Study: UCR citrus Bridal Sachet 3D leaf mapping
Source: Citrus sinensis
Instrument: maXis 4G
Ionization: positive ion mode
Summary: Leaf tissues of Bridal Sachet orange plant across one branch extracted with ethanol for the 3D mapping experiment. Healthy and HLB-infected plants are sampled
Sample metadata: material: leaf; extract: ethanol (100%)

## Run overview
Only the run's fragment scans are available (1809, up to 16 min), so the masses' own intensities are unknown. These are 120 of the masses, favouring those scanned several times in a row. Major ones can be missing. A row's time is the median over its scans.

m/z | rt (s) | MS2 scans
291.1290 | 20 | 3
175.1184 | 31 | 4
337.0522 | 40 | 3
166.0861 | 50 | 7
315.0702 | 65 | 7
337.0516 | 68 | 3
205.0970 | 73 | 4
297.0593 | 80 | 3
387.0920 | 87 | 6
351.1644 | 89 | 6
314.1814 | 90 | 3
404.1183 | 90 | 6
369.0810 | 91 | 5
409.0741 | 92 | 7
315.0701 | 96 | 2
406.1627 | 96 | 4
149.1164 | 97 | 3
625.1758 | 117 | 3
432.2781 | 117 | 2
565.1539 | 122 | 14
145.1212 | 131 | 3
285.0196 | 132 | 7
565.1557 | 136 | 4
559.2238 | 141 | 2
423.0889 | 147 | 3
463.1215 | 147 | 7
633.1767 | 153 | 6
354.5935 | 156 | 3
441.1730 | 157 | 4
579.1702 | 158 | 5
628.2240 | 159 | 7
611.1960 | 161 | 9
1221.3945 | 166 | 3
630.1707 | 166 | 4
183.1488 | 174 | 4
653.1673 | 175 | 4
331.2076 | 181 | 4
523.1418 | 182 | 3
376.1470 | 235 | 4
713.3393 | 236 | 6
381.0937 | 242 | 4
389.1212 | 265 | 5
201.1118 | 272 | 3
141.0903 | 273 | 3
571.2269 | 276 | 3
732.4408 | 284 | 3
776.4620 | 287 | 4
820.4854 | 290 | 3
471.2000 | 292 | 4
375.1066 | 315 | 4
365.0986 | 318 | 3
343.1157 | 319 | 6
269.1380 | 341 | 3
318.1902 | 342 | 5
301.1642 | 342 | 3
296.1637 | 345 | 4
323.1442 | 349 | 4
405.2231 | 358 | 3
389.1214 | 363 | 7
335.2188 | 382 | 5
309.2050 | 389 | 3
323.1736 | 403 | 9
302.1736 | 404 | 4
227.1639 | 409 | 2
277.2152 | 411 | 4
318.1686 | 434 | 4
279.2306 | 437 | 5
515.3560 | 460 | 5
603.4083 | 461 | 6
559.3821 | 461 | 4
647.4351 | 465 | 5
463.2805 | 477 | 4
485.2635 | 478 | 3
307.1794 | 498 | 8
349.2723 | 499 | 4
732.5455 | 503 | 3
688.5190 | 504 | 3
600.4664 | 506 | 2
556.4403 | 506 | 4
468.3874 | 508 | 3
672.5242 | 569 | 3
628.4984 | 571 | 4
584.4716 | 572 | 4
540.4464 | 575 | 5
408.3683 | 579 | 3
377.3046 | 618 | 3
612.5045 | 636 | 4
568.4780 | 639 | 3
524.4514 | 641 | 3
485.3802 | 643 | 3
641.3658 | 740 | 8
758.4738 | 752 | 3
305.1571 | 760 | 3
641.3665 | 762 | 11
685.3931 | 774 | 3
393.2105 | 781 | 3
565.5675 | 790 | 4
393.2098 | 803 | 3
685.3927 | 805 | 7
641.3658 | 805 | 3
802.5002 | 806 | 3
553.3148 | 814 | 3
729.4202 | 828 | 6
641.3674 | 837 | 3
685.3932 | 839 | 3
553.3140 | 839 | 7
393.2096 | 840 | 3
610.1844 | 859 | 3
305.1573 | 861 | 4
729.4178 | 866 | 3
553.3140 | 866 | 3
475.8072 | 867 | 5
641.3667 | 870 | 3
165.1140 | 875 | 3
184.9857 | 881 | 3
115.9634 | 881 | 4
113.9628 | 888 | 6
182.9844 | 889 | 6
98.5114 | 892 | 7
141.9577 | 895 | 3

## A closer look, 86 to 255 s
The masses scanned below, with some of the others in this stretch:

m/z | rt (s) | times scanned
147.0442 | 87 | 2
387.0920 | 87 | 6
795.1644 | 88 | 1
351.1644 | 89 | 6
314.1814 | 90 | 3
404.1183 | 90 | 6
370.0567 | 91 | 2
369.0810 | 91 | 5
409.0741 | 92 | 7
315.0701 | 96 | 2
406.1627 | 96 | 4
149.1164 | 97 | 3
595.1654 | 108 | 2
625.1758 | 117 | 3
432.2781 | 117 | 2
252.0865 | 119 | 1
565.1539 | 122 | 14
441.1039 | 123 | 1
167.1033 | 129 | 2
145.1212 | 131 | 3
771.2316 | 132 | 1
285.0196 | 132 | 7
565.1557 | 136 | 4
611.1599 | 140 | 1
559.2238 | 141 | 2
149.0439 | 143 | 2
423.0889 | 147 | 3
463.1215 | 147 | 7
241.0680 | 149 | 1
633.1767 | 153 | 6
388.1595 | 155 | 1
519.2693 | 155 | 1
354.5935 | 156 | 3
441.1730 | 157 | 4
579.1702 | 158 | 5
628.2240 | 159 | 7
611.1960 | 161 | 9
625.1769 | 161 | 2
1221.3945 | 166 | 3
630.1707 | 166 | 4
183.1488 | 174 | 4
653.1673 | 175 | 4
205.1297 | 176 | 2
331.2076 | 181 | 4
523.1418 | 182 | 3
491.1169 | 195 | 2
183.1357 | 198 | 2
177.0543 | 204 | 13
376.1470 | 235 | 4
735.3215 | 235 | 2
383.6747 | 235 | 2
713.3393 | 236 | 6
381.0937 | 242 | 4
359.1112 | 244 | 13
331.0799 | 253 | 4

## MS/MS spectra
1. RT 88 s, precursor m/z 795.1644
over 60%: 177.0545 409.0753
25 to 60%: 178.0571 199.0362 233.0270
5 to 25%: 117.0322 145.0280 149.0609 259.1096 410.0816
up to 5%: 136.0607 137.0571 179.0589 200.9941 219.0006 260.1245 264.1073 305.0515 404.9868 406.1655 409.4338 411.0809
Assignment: Ion formula C32H36NaO22+; adduct and structure open. Estimated probability 0.97. Likely class: Organooxygen compounds.
Annotated peaks:
- 199.0362 = C10H8NaO3+
- 177.0545 = C10H9O3+
- 145.0280 = C9H5O2+

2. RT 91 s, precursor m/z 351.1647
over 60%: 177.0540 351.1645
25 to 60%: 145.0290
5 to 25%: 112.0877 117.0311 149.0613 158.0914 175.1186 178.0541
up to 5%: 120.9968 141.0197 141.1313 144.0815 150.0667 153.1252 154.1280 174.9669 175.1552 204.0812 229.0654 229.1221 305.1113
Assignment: Likely formula C16H22N4O5 ([M+H]+, ion C16H23N4O5+). Estimated probability 0.95. Likely class: Carboxylic acids and derivatives.
Ranked candidates for C16H22N4O5 [M+H]+:
- COc1cc(C=CC(=O)NC(CCCNC(=N)N)C(=O)O)ccc1O (in silico): 0.20
- COc1ccc(C=CC(=O)NC(CCCN=C(N)N)C(=O)O)cc1O: 0.06
- something else: 0.74
Annotated peaks:
- 351.1645 = C16H23N4O5+ (precursor)
- 305.1113 = C15H17N2O5+ loss of CH6N2
- 204.0812 = C15H10N+
- 177.0540 = C10H9O3+ loss of C6H14N4O2
- 175.1186 = C6H15N4O2+ loss of C10H8O3
- 158.0914 = C6H12N3O2+ loss of C10H11NO3
- 145.0290 = C9H5O2+

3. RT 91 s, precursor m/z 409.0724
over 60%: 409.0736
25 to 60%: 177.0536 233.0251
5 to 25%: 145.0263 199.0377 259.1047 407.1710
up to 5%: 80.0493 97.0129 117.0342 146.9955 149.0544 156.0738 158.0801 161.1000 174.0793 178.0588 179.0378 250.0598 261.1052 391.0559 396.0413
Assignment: [M+Na]+ of C16H18O11, probably O-Feruloylgalactaric acid, COc1cc(C=CC(=O)OC(C(=O)O)C(O)C(O)C(O)C(=O)O)ccc1O. Estimated probability 0.80. Likely class: Organooxygen compounds.
Ranked candidates for C16H18O11 [M+Na]+:
- O-Feruloylgalactaric acid, COc1cc(C=CC(=O)OC(C(=O)O)C(O)C(O)C(O)C(=O)O)ccc1O: 0.80
- something else: 0.20
Annotated peaks:
- 409.0736 = C16H18NaO11+ (precursor)
- 233.0251 = C6H10NaO8+ loss of C10H8O3
- 177.0536 = C10H9O3+ feruloyl acylium
- 117.0342 = C8H5O+

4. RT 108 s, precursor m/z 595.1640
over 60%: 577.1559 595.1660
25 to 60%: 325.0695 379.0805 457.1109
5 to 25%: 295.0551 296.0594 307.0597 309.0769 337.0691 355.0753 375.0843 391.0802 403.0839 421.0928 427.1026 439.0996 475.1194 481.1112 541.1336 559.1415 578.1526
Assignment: Level 2: Vicenin 2 | C27H30O15 | [M+H]+ | O=c1cc(-c2ccc(O)cc2)oc2c(C3OC(CO)C(O)C(O)C3O)c(O)c(C3OC(CO)C(O)C(O)C3O)c(O)c12. (Flavonoids).
Annotated peaks:
- 595.1660 = C27H31O15+ (precursor)
- 577.1559 = C27H29O14+ loss of H2O
- 559.1415 = C27H27O13+ loss of 2 H2O
- 541.1336 = C27H25O12+ loss of 3 H2O
- 481.1112 = C25H21O10+
- 475.1194 = C23H23O11+ loss of C4H8O4
- 457.1109 = C23H21O10+ loss of C4H10O5
- 421.0928 = C16H21O13+ loss of C11H10O2
- 403.0839 = C16H19O12+ loss of C11H12O3
- 337.0691 = C19H13O6+
- 325.0695 = C18H13O6+
- 309.0769 = C18H13O5+
- 307.0597 = C18H11O5+

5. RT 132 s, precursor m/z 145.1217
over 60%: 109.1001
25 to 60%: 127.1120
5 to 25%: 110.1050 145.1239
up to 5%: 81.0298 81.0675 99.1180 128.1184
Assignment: Likely formula C8H16O2 ([M+H]+, ion C8H17O2+). Estimated probability 0.85.
Ranked candidates for C8H16O2 [M+H]+:
- Tetrahydro-2,5-dimethyl-2H-pyranmethanol, CC1CCC(C)(CO)OC1: 0.13
- something else: 0.87
Annotated peaks:
- 127.1120 = C8H15O+ loss of H2O
- 109.1001 = C8H13+ loss of 2 H2O

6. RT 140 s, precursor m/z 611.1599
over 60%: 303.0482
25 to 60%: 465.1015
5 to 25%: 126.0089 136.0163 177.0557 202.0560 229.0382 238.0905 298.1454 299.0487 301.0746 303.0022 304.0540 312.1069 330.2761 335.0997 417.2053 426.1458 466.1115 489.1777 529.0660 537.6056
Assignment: Ion formula C27H31O16+; adduct and structure open. Estimated probability 1.00. Likely class: Flavonoids.
Annotated peaks:
- 489.1777 = C25H29O10+ loss of C2H2O6
- 465.1015 = C21H21O12+ loss of C6H10O4
- 303.0482 = C15H11O7+
- 301.0746 = C9H17O11+
- 177.0557 = C10H9O3+

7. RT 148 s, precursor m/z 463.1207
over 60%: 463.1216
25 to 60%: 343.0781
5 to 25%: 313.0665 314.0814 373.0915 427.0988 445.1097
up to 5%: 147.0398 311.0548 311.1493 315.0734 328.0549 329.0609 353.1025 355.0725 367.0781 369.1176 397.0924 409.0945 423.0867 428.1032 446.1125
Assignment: Ion formula C22H23O11+; adduct and structure open. Estimated probability 1.00. Likely class: Flavonoids.
Annotated peaks:
- 463.1216 = C22H23O11+ (precursor)
- 445.1097 = C22H21O10+ loss of H2O
- 427.0988 = C22H19O9+ loss of 2 H2O
- 423.0867 = C19H19O11+ loss of C3H4
- 397.0924 = C21H17O8+
- 373.0915 = C19H17O8+ loss of C3H6O3
- 367.0781 = C20H15O7+
- 353.1025 = C20H17O6+ loss of C2H6O5
- 343.0781 = C18H15O7+ loss of C4H8O4
- 313.0665 = C17H13O6+ loss of C5H10O5
- 311.0548 = C17H11O6+ loss of C5H12O5

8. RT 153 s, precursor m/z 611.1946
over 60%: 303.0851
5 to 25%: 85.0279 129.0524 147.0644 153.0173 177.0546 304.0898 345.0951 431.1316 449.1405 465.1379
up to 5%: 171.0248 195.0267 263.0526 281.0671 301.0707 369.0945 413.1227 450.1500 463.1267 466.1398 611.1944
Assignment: Hesperidin, C28H34O15, [M+H]+, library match (level 2). SMILES COc1ccc(C2CC(=O)c3c(O)cc(OC4OC(COC5OC(C)C(O)C(O)C5O)C(O)C(O)C4O)cc3O2)cc1O The spectrum does not separate it from 7-[(2-O-alpha-L-Rhamnopyranosyl-beta-D-glucopyranosyl)oxy]-4',5-dihydroxy-3'-methoxyflavanone (COc1cc(C2CC(=O)c3c(O)cc(OC4OC(CO)C(O)C(O)C4OC4OC(C)C(O)C(O)C4O)cc3O2)ccc1O). Belongs to Phenylpropanoids and polyketides / Flavonoids.
Annotated peaks:
- 611.1944 = C28H35O15+ (precursor)
- 465.1379 = C22H25O11+ loss of C6H10O4
- 449.1405 = C22H25O10+ loss of C6H10O5
- 431.1316 = C22H23O9+ loss of C6H12O6
- 413.1227 = C22H21O8+ loss of C6H14O7
- 369.0945 = C20H17O7+
- 345.0951 = C18H17O7+
- 303.0851 = C16H15O6+
- 263.0526 = C13H11O6+
- 195.0267 = C9H7O5+
- 177.0546 = C10H9O3+
- 153.0173 = C7H5O4+
- 147.0644 = C6H11O4+
- 85.0279 = C4H5O2+

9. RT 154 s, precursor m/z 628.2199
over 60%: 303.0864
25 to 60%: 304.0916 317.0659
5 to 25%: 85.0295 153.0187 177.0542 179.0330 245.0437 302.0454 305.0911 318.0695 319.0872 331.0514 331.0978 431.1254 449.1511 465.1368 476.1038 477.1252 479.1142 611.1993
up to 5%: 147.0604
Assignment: Appears at about the same time as scan 8, and the two masses fit one molecule, C28H34O15, as [M+H]+ there and [M+NH4]+ here. Hesperidin, COc1ccc(C2CC(=O)c3c(O)cc(OC4OC(COC5OC(C)C(O)C(O)C5O)C(O)C(O)C4O)cc3O2)cc1O or a close isomer (C28H34O15, [M+NH4]+). Estimated probability 0.98.
Ranked candidates for C28H34O15 [M+NH4]+:
- Hesperidin, COc1ccc(C2CC(=O)c3c(O)cc(OC4OC(COC5OC(C)C(O)C(O)C5O)C(O)C(O)C4O)cc3O2)cc1O: 0.44
- Neohesperidin, COc1ccc(C2CC(=O)c3c(O)cc(OC4OC(CO)C(O)C(O)C4OC4OC(C)C(O)C(O)C4O)cc3O2)cc1O: 0.15
- COc1ccc(C2CC(=O)c3c(O)cc(OC4OC(CO)C(OC5OC(C)C(O)C(O)C5O)C(O)C4O)cc3O2)cc1O: 0.03
- something else: 0.38
Annotated peaks:
- 611.1993 = C28H35O15+ loss of NH3
- 479.1142 = C22H23O12+ loss of C6H15NO3
- 476.1038 = C18H22NO14+ loss of C10H16O
- 465.1368 = C22H25O11+ loss of C6H13NO4
- 319.0872 = C9H19O12+
- 317.0659 = C16H13O7+
- 303.0864 = C16H15O6+
- 245.0437 = C13H9O5+
- 179.0330 = C9H7O4+
- 177.0542 = C10H9O3+
- 153.0187 = C7H5O4+
- 85.0295 = C4H5O2+

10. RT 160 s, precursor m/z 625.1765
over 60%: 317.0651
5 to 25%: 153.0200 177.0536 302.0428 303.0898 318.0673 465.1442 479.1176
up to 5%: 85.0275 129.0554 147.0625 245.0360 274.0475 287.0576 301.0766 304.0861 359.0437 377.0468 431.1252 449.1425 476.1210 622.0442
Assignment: Ion formula C28H33O16+; adduct and structure open. Estimated probability 1.00. Likely class: Flavonoids.
Annotated peaks:
- 479.1176 = C22H23O12+ loss of C6H10O4
- 359.0437 = C10H15O14+
- 317.0651 = C16H13O7+
- 303.0898 = C9H19O11+
- 301.0766 = C9H17O11+
- 177.0536 = C10H9O3+
- 85.0275 = C4H5O2+

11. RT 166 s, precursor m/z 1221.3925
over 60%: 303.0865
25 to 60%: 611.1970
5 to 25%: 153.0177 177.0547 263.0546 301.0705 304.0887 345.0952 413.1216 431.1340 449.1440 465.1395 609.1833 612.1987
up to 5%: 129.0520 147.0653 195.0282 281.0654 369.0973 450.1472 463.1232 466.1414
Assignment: This mass peaks at the same time as that of scan 8, and together they fit one molecule, C28H34O15, as [M+H]+ there and [2M+H]+ here. The ion is then C56H69O30+.
Annotated peaks:
- 449.1440 = C22H25O10+
- 413.1216 = C22H21O8+
- 369.0973 = C20H17O7+
- 345.0952 = C18H17O7+
- 303.0865 = C16H15O6+
- 301.0705 = C16H13O6+
- 263.0546 = C13H11O6+
- 195.0282 = C9H7O5+
- 177.0547 = C10H9O3+
- 153.0177 = C7H5O4+

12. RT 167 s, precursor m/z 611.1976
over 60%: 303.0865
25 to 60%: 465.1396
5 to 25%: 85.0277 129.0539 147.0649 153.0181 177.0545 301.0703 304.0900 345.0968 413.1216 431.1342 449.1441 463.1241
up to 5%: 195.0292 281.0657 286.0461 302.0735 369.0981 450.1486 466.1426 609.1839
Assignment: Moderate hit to Hesperidin, C1(O)C(COC2OC(C)C(O)C(O)C2O)OC(Oc2cc(O)c3c(c2)OC(c2ccc(OC)c(O)c2)CC3=O)C(O)C1O; C28H34O15 as [M+H]+. The formula is firmer than the structure. Ambiguous: Neohesperidin (COc1ccc(C2CC(=O)c3c(O)cc(OC4OC(CO)C(O)C(O)C4OC4OC(C)C(O)C(O)C4O)cc3O2)cc1O) fits too. (Phenylpropanoids and polyketides / Flavonoids).
Annotated peaks:
- 465.1396 = C22H25O11+ loss of C6H10O4
- 449.1441 = C22H25O10+ loss of C6H10O5
- 431.1342 = C22H23O9+ loss of C6H12O6
- 413.1216 = C22H21O8+ loss of C6H14O7
- 345.0968 = C18H17O7+
- 303.0865 = C16H15O6+
- 195.0292 = C9H7O5+
- 177.0545 = C10H9O3+
- 153.0181 = C7H5O4+
- 147.0649 = C6H11O4+
- 129.0539 = C6H9O3+
- 85.0277 = C4H5O2+

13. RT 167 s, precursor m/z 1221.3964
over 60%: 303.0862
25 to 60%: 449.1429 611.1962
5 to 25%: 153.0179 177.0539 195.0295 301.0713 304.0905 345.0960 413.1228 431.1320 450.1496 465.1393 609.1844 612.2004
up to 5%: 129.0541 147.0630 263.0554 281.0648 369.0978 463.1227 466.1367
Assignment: This mass peaks at the same time as that of scan 8, and the two masses fit one molecule, C28H34O15, as [M+H]+ there and [2M+H]+ here. The ion is then C56H69O30+.
Annotated peaks:
- 463.1227 = C22H23O11+
- 449.1429 = C22H25O10+
- 431.1320 = C22H23O9+
- 413.1228 = C22H21O8+
- 345.0960 = C18H17O7+
- 303.0862 = C16H15O6+
- 301.0713 = C16H13O6+
- 263.0554 = C13H11O6+
- 195.0295 = C9H7O5+
- 177.0539 = C10H9O3+
- 153.0179 = C7H5O4+

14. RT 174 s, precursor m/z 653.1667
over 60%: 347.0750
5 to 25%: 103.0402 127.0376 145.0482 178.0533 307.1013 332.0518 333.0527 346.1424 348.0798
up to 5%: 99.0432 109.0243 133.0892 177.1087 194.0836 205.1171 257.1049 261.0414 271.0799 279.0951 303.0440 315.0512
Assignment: Ion formula C29H33O17+; adduct and structure open. Estimated probability 1.00.
Annotated peaks:
- 347.0750 = C17H15O8+
- 307.1013 = C12H19O9+
- 145.0482 = C6H9O4+
- 127.0376 = C6H7O3+
- 99.0432 = C5H7O2+

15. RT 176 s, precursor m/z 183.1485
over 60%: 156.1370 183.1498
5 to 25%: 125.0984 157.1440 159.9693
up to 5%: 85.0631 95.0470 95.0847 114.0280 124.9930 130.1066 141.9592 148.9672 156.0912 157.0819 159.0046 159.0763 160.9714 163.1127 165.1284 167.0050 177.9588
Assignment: Likely formula C10H18N2O ([M+H]+, ion C10H19N2O+). Estimated probability 0.93.
Ranked candidates for C10H18N2O [M+H]+:
- 2-methyl-2-(oxolan-2-ylmethylamino)butanenitrile, CCC(C)(C#N)NCC1CCCO1: 0.04
- 2-(oxolan-2-ylmethylamino)pentanenitrile, CCCC(C#N)NCC1CCCO1: 0.03
- CN(CC1CCCO1)C(C)(C)C#N: 0.03
- something else: 0.90
Annotated peaks:
- 183.1498 = C10H19N2O+ (precursor)
- 156.1370 = C9H18NO+ loss of HCN
- 85.0631 = C5H9O+ loss of C5H10N2

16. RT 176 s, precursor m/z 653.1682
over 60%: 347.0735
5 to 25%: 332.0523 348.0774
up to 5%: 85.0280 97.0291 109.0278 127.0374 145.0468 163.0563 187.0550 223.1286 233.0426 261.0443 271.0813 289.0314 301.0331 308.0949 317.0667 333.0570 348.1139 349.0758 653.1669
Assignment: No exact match. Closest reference: Limocitrin 3-O-sophoroside, COc1cc(-c2oc3c(OC)c(O)cc(O)c3c(=O)c2OC2OC(CO)C(O)C(O)C2OC2OC(CO)C(O)C(O)C2O)ccc1O ([M+H]+ 671.1818), shifted by -18.0106 (-H2O). Ion formula C29H33O17+. Most simply water lost: an anhydro form, or an in-source dehydration ion of the same compound, position undetermined. Treat the relationship as a lead only.
Annotated peaks:
- 653.1669 = C29H33O17+ (precursor)
- 347.0735 = C17H15O8+
- 301.0331 = C15H9O7+
- 289.0314 = C14H9O7+
- 127.0374 = C6H7O3+
- 109.0278 = C6H5O2+
- 97.0291 = C5H5O2+
- 85.0280 = C4H5O2+

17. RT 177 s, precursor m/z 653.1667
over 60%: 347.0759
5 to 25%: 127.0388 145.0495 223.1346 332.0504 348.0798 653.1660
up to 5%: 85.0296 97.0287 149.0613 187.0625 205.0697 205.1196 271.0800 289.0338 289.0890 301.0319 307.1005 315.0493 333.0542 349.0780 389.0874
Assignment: Ion formula C29H33O17+; adduct and structure open. Estimated probability 1.00.
Annotated peaks:
- 653.1660 = C29H33O17+ (precursor)
- 347.0759 = C17H15O8+
- 145.0495 = C6H9O4+
- 127.0388 = C6H7O3+

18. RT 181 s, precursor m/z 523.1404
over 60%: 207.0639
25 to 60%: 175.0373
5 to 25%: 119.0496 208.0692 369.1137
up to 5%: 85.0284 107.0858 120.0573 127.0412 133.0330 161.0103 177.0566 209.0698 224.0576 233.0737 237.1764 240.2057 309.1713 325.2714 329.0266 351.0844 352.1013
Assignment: Likely formula C24H26O13 ([M+H]+, ion C24H27O13+). Estimated probability 0.94. Likely class: Organooxygen compounds.
Annotated peaks:
- 369.1137 = C17H21O9+ loss of C7H6O4
- 207.0639 = C11H11O4+
- 175.0373 = C10H7O3+
- 119.0496 = C8H7O+

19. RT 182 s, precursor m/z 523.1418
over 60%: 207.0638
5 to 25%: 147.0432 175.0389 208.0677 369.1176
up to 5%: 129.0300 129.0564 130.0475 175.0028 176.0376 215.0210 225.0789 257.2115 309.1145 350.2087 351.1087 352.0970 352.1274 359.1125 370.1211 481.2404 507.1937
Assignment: Likely formula C24H26O13 ([M+H]+, ion C24H27O13+). Estimated probability 0.96. Likely class: Organooxygen compounds.
Annotated peaks:
- 369.1176 = C17H21O9+ loss of C7H6O4
- 207.0638 = C11H11O4+
- 175.0389 = C10H7O3+
- 147.0432 = C9H7O2+

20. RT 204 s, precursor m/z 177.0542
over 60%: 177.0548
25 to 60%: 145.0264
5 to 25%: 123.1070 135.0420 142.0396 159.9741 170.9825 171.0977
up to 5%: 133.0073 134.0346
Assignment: Ion formula C10H9O3+; adduct and structure open. Estimated probability 0.97.
Annotated peaks:
- 177.0548 = C10H9O3+ (precursor)
- 145.0264 = C9H5O2+ loss of CH4O

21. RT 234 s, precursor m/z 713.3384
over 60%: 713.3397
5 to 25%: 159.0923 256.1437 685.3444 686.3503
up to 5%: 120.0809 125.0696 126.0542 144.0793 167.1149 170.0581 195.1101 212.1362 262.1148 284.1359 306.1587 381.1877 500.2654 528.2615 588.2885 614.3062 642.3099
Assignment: Likely formula C37H44N8O7 ([M+H]+, ion C37H45N8O7+). Estimated probability 0.95. Likely class: Carboxylic acids and derivatives.
Ranked candidates for C37H44N8O7 [M+H]+:
- CC1NC(=O)CNC(=O)CNC(=O)C(Cc2ccccc2)NC(=O)C(Cc2c[nH]c3ccccc23)NC(=O)C2CCCN2C(=O)C2CCCN2C1=O (in silico): 0.21
- something else: 0.79
Annotated peaks:
- 713.3397 = C37H45N8O7+ (precursor)
- 685.3444 = C36H45N8O6+ loss of CO
- 614.3062 = C33H40N7O5+ loss of C4H5NO2
- 306.1587 = C19H20N3O+
- 262.1148 = C8H16N5O5+
- 256.1437 = C15H18N3O+
- 212.1362 = C5H18N5O4+
- 159.0923 = C10H11N2+
- 144.0793 = C10H10N+
- 126.0542 = C6H8NO2+
- 125.0696 = C6H9N2O+
- 120.0809 = C8H10N+

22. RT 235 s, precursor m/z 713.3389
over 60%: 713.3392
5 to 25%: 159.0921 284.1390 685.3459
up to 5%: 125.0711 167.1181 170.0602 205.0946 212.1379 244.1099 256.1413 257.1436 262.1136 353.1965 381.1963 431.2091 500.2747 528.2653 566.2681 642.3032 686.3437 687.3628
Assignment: Likely formula C37H44N8O7 ([M+H]+, ion C37H45N8O7+). Estimated probability 0.95. Likely class: Carboxylic acids and derivatives.
Ranked candidates for C37H44N8O7 [M+H]+:
- CC1NC(=O)CNC(=O)CNC(=O)C(Cc2ccccc2)NC(=O)C(Cc2c[nH]c3ccccc23)NC(=O)C2CCCN2C(=O)C2CCCN2C1=O (in silico): 0.21
- something else: 0.79
Annotated peaks:
- 713.3392 = C37H45N8O7+ (precursor)
- 685.3459 = C36H45N8O6+ loss of CO
- 642.3032 = C34H40N7O6+ loss of C3H5NO
- 284.1390 = C16H18N3O2+
- 262.1136 = C8H16N5O5+
- 244.1099 = C18H14N+
- 212.1379 = C10H18N3O2+
- 170.0602 = C11H8NO+
- 167.1181 = C9H15N2O+
- 159.0921 = C10H11N2+
- 125.0711 = C6H9N2O+

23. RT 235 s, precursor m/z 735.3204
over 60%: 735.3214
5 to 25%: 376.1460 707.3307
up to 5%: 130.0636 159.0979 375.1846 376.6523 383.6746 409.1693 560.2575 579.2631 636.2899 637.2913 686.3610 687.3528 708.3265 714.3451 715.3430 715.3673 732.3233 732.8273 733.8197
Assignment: Elutes with scan 21, and together they fit one molecule, C37H44N8O7, as [M+H]+ there and [M+Na]+ here. [M+Na]+ of C37H44N8O7; a weak lead is Citrusin II, CC1NC(=O)C2CCCN2C(=O)CNC(=O)CNC(=O)C(Cc2c[nH]c3ccccc23)NC(=O)C(Cc2ccccc2)NC(=O)C2CCCN2C1=O or something close to it. This scan alone may not settle the call. Estimated probability 0.51.
Annotated peaks:
- 735.3214 = C37H44N8NaO7+ (precursor)
- 707.3307 = C36H44N8NaO6+ loss of CO

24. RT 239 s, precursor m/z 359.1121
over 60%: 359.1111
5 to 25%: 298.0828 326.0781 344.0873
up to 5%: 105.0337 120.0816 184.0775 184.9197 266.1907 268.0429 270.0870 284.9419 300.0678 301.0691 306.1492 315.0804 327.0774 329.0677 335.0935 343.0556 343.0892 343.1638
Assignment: Likely formula C19H18O7 ([M+H]+, ion C19H19O7+). Estimated probability 0.95. Likely class: Flavonoids.
Ranked candidates for C19H18O7 [M+H]+:
- COc1ccc(-c2coc3cc(OC)c(O)c(OC)c3c2=O)cc1OC: 0.07
- 3'-Hydroxy-4',5',7,8-tetramethoxyflavone, COc1cc(-c2cc(=O)c3ccc(OC)c(OC)c3o2)cc(O)c1OC: 0.07
- COc1ccc(-c2oc3cc(OC)c(OC)c(O)c3c(=O)c2C)cc1O: 0.05
- something else: 0.81
Annotated peaks:
- 359.1111 = C19H19O7+ (precursor)
- 301.0691 = C16H13O6+ loss of C3H6O
- 105.0337 = C7H5O+

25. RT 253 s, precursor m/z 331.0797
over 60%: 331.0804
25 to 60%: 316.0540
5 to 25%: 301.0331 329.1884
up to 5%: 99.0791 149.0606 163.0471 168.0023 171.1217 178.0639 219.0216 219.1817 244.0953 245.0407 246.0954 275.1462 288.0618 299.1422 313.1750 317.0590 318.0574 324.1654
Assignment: Ion formula C17H15O7+; adduct and structure open. Estimated probability 0.95. Likely class: Flavonoids.
Annotated peaks:
- 331.0804 = C17H15O7+ (precursor)
- 301.0331 = C15H9O7+ loss of C2H6
- 149.0606 = C9H9O2+ loss of C8H6O5

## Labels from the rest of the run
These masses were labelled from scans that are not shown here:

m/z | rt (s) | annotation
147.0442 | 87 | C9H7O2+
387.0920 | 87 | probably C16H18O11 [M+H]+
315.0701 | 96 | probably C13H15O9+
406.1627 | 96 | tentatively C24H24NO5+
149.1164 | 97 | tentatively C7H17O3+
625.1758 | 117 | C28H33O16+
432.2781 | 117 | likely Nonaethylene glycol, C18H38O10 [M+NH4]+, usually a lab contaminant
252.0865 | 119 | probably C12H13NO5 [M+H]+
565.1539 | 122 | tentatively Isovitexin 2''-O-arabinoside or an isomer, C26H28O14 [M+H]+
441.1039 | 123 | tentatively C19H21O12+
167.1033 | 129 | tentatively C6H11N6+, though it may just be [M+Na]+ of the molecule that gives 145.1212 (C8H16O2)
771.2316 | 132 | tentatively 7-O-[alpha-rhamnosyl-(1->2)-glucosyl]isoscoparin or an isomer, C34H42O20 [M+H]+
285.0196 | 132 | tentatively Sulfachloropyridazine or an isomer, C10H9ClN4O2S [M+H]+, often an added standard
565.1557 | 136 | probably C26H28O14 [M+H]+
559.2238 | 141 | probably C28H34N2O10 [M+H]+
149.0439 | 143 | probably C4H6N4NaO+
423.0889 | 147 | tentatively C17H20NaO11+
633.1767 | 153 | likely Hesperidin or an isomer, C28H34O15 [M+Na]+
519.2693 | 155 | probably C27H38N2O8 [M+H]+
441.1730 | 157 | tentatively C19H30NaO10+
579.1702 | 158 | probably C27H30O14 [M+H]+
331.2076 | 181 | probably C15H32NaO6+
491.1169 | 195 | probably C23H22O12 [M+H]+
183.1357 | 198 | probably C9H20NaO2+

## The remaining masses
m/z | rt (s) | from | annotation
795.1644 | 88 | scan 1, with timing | probably [2M+Na]+ of the molecule that gives 409.0741 (likely O-Feruloylgalactaric acid)
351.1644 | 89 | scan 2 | probably C16H22N4O5 [M+H]+
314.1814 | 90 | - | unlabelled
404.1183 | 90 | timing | probably [M+NH4]+ of the molecule that gives 409.0741 (likely O-Feruloylgalactaric acid)
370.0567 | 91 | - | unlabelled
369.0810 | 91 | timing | probably [M+H-H2O]+ of the molecule that gives 409.0741 (likely O-Feruloylgalactaric acid)
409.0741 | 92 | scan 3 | likely O-Feruloylgalactaric acid, C16H18O11 [M+Na]+
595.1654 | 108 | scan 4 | putatively Vicenin 2, C27H30O15 [M+H]+
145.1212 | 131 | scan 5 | probably C8H16O2 [M+H]+
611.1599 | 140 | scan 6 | C27H31O16+
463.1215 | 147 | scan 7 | C22H23O11+
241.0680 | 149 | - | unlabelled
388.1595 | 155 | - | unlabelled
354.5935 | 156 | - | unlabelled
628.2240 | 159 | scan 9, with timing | probably [M+NH4]+ of the molecule that gives 611.1960 (putatively Hesperidin or an isomer)
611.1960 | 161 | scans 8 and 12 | putatively Hesperidin or an isomer, C28H34O15 [M+H]+
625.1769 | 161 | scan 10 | C28H33O16+
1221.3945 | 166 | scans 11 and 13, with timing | probably [2M+H]+ of the molecule that gives 611.1960 (putatively Hesperidin or an isomer)
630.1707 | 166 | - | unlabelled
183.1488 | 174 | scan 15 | probably C10H18N2O [M+H]+
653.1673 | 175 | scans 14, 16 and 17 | C29H33O17+
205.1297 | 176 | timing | probably [M+Na]+ of the molecule that gives 183.1488 (C10H18N2O)
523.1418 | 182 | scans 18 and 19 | probably C24H26O13 [M+H]+
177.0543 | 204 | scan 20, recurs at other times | C10H9O3+ (perhaps background, or a peak's tail)
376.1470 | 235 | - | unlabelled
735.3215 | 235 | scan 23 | tentatively Citrusin II or an isomer, C37H44N8O7 [M+Na]+
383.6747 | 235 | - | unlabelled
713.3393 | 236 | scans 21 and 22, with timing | probably [M+H]+ of the molecule that gives 735.3215 (tentatively Citrusin II or an isomer)
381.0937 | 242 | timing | probably [M+Na]+ of the molecule that gives 359.1112 (C19H18O7)
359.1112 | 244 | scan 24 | probably C19H18O7 [M+H]+
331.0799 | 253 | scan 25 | C17H15O7+

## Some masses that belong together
- At 92 s, 4 masses probably come from one molecule, likely O-Feruloylgalactaric acid (C16H18O11): 409.0741 [M+Na]+, 404.1183 [M+NH4]+, 369.0810 [M+H-H2O]+ and 795.1644 [2M+Na]+.
- At 161 s, 3 masses probably come from one molecule, putatively Hesperidin or an isomer (C28H34O15): 611.1960 [M+H]+, 628.2240 [M+NH4]+ and 1221.3945 [2M+H]+.
- At 174 s, 2 masses probably come from one molecule, C10H18N2O: 183.1488 [M+H]+ and 205.1297 [M+Na]+.
- At 235 s, 2 masses probably come from one molecule, tentatively Citrusin II or an isomer (C37H44N8O7): 735.3215 [M+Na]+ and 713.3393 [M+H]+.
- At 244 s, 2 masses probably come from one molecule, C19H18O7: 359.1112 [M+H]+ and 381.0937 [M+Na]+.